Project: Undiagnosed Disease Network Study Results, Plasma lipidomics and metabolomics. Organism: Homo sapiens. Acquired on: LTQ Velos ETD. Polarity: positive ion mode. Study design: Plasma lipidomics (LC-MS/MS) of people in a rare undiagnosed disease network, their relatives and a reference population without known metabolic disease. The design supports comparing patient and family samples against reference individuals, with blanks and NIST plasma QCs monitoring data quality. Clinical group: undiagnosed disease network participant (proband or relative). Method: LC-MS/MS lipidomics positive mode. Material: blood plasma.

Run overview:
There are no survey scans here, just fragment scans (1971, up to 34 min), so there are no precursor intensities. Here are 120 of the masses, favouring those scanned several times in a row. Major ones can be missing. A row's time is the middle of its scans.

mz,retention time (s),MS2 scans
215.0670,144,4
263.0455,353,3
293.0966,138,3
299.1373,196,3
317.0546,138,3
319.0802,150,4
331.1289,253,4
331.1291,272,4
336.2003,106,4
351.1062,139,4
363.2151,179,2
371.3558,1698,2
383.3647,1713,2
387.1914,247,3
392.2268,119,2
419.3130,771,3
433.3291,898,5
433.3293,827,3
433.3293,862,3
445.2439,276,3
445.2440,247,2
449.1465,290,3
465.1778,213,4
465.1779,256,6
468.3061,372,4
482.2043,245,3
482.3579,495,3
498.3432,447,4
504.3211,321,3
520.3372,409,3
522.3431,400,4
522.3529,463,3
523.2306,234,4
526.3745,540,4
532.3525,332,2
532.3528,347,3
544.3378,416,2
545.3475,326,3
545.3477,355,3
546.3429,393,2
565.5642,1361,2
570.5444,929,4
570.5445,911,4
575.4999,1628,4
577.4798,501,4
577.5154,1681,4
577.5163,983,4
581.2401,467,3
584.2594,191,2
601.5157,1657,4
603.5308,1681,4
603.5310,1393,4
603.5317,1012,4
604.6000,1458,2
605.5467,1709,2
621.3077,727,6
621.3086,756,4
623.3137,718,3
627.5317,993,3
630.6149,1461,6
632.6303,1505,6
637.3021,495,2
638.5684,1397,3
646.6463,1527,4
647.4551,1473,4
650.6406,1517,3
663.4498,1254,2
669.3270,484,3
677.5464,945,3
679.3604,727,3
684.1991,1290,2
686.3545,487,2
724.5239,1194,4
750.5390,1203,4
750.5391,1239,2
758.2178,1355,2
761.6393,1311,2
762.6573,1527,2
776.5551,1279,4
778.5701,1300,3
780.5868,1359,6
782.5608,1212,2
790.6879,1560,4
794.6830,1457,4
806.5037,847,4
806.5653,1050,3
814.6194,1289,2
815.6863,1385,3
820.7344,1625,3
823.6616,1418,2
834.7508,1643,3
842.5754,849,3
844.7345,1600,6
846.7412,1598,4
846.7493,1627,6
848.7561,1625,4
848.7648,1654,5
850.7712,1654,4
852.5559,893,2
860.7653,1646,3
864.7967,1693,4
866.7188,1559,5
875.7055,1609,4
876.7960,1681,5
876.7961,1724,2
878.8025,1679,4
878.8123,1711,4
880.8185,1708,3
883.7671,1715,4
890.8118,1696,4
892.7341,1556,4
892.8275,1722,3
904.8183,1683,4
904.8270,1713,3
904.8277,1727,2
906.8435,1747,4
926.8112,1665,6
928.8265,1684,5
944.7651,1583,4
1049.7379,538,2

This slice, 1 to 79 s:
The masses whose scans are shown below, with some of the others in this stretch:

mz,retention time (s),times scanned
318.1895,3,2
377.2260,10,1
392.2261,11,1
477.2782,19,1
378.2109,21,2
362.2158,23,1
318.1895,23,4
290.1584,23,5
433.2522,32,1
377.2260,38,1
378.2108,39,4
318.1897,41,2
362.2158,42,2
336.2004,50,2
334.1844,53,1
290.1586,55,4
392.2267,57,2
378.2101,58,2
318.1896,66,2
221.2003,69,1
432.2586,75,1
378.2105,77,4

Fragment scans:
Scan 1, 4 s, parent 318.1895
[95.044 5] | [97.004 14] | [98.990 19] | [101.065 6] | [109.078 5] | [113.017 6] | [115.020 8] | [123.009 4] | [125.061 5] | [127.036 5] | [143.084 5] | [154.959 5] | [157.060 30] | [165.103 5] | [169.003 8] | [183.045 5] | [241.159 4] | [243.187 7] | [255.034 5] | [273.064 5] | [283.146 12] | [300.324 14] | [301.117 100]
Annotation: Composition C15H28NO6+; not identified further. This scan alone may not settle the call. Much of the strong signal is not assigned to this ion.

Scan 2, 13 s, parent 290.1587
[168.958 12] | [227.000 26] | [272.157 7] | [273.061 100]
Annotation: Composition C13H24NO6+; not identified further. This scan alone may not settle the call. Much of the strong signal is not assigned to this ion.

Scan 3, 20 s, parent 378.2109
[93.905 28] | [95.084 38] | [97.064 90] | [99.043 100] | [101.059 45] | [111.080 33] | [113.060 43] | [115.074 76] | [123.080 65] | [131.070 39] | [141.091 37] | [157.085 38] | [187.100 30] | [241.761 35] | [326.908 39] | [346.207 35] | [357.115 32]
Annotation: Tentative composition C17H32NO8+. The call may need more than this one scan. Estimated probability 0.64.
Fragment ions: m/z 97.064 C6H9O+; m/z 99.043 C5H7O2+; m/z 101.059 C5H9O2+; m/z 111.080 C7H11O+; m/z 113.060 C6H9O2+; m/z 115.074 C6H11O2+; m/z 123.080 C8H11O+; m/z 131.070 C6H11O3+; m/z 141.091 C8H13O2+; m/z 157.085 C8H13O3+

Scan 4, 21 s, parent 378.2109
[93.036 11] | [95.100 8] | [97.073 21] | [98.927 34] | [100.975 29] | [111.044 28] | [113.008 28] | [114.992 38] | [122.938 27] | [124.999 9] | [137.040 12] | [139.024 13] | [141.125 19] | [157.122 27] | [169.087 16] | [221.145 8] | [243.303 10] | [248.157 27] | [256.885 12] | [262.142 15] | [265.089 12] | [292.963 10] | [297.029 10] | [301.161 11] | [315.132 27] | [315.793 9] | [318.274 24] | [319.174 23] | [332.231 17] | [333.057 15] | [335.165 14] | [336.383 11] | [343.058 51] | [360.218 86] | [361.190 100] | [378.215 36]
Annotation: Low-mass fragments fit 157.122 C9H17O2+, 111.044 C6H7O2+. No confident formula. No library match.

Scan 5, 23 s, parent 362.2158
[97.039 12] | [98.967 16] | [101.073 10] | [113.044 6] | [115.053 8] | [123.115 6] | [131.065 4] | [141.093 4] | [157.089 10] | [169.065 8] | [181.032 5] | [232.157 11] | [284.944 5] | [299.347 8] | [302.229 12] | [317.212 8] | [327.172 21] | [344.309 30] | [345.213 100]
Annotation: Composition C17H32NO7+; not identified further. This scan alone may not settle the call. Much of the strong signal is not assigned to this ion.

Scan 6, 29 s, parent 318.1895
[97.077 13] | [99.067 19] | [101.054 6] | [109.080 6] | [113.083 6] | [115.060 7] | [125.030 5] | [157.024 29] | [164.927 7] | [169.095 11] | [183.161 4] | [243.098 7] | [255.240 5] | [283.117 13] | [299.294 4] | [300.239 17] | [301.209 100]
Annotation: Composition C15H28NO6+; not identified further. This scan alone may not settle the call. Much of the strong signal is not assigned to this ion.

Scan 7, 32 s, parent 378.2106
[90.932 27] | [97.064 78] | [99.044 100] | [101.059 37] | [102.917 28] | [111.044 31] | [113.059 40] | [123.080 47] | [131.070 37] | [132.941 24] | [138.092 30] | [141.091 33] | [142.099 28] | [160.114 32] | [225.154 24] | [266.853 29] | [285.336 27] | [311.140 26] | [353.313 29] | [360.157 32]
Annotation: Tentative composition C17H32NO8+. The call may need more than this one scan. Estimated probability 0.63.
Fragment ions: m/z 97.064 C6H9O+; m/z 99.044 C5H7O2+; m/z 101.059 C5H9O2+; m/z 111.044 C6H7O2+; m/z 113.059 C6H9O2+; m/z 123.080 C8H11O+; m/z 131.070 C6H11O3+; m/z 141.091 C8H13O2+

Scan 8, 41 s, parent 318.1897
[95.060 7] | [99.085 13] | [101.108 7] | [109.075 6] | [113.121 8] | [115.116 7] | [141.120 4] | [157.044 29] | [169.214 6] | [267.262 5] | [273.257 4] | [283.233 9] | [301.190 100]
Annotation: Composition C15H28NO6+; not identified further. This scan alone may not settle the call.

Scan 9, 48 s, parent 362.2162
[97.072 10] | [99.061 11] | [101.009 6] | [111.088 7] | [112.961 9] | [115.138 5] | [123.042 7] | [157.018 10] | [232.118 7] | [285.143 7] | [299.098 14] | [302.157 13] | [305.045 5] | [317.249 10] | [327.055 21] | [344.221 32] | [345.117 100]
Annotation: Tentative composition C17H32NO7+. This scan alone may not settle the call. Much of the strong signal is not assigned to this ion.

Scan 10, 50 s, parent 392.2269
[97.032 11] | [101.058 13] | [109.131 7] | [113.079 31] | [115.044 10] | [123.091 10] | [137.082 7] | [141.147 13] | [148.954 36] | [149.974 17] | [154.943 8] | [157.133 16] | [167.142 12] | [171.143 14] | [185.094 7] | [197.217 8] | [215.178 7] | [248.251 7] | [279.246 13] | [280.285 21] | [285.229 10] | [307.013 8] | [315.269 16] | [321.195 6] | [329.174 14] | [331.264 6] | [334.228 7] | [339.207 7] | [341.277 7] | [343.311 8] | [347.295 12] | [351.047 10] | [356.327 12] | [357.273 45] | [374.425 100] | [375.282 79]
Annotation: Low-mass fragments fit 157.133 C8H17N2O+, 137.082 C6H9N4+, 123.091 C7H11N2+. No confident formula. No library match.

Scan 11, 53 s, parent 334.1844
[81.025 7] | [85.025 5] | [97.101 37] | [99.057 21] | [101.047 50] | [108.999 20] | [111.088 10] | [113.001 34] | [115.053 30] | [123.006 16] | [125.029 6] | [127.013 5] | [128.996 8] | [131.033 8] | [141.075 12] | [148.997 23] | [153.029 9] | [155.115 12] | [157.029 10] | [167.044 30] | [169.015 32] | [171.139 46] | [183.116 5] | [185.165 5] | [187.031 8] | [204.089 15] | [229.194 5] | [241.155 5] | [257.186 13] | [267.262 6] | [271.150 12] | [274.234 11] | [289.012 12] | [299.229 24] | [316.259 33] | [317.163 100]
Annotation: Low-mass fragments fit 153.029 C6H5N2O3+, 97.101 C7H13+. No confident formula. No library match.

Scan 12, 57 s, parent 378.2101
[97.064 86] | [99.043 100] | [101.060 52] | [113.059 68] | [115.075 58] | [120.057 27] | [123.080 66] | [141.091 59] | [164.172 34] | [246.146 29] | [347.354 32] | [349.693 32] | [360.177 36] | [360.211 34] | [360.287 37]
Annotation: Tentative composition C17H32NO8+. The call may need more than this one scan. Estimated probability 0.61.
Fragment ions: m/z 97.064 C6H9O+; m/z 99.043 C5H7O2+; m/z 101.060 C5H9O2+; m/z 113.059 C6H9O2+; m/z 115.075 C6H11O2+; m/z 120.057 C8H8O+•; m/z 123.080 C8H11O+; m/z 141.091 C8H13O2+; m/z 360.177 C17H28O8+•

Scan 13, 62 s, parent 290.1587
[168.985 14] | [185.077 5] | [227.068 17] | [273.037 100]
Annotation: Composition C13H24NO6+; not identified further. This scan alone may not settle the call. Much of the strong signal is not assigned to this ion.

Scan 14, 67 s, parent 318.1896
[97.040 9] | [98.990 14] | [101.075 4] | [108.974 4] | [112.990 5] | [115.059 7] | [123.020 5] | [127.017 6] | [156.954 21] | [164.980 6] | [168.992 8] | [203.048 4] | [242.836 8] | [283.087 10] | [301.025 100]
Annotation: Composition C15H28NO6+; not identified further. This scan alone may not settle the call. Much of the strong signal is not assigned to this ion.

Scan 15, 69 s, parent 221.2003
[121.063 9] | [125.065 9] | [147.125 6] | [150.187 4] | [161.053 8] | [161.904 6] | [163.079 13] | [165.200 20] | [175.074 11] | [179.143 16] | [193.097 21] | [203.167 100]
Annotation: Tentative composition C14H25N2+. Estimated probability 0.52.
Fragment ions: m/z 203.167 C14H21N+•

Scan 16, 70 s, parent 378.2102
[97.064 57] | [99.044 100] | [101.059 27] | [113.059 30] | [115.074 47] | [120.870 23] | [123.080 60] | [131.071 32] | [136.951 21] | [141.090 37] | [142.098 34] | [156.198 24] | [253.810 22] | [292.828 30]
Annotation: Tentative composition C17H32NO8+. This scan alone may not settle the call. Estimated probability 0.77.
Fragment ions: m/z 97.064 C6H9O+; m/z 99.044 C5H7O2+; m/z 101.059 C5H9O2+; m/z 113.059 C6H9O2+; m/z 115.074 C6H11O2+; m/z 123.080 C8H11O+; m/z 131.071 C6H11O3+; m/z 141.090 C8H13O2+

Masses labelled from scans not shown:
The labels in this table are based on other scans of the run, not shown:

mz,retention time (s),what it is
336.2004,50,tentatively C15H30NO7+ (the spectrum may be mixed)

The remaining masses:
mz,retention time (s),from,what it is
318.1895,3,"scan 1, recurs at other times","probably C15H28NO6+ (the spectrum may be mixed) (perhaps background, or a peak's tail)"
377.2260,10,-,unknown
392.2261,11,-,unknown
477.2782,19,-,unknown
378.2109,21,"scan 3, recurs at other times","tentatively C17H32NO8+ (perhaps background, or a peak's tail)"
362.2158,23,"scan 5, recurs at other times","probably C17H32NO7+ (the spectrum may be mixed) (perhaps background, or a peak's tail)"
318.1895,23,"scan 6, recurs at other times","probably C15H28NO6+ (the spectrum may be mixed) (perhaps background, or a peak's tail)"
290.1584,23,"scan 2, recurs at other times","probably C13H24NO6+ (the spectrum may be mixed) (perhaps background, or a peak's tail)"
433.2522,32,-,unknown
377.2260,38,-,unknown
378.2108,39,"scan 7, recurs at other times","tentatively C17H32NO8+ (perhaps background, or a peak's tail)"
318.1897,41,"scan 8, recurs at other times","probably C15H28NO6+ (perhaps background, or a peak's tail)"
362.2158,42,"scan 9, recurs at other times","tentatively C17H32NO7+ (the spectrum may be mixed) (perhaps background, or a peak's tail)"
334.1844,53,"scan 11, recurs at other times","unknown (perhaps background, or a peak's tail)"
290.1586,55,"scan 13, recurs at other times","probably C13H24NO6+ (the spectrum may be mixed) (perhaps background, or a peak's tail)"
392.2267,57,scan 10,unknown
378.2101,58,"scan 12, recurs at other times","tentatively C17H32NO8+ (perhaps background, or a peak's tail)"
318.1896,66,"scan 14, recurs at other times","probably C15H28NO6+ (the spectrum may be mixed) (perhaps background, or a peak's tail)"
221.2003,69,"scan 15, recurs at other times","tentatively C14H25N2+ (perhaps background, or a peak's tail)"
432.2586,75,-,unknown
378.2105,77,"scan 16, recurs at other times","tentatively C17H32NO8+ (perhaps background, or a peak's tail)"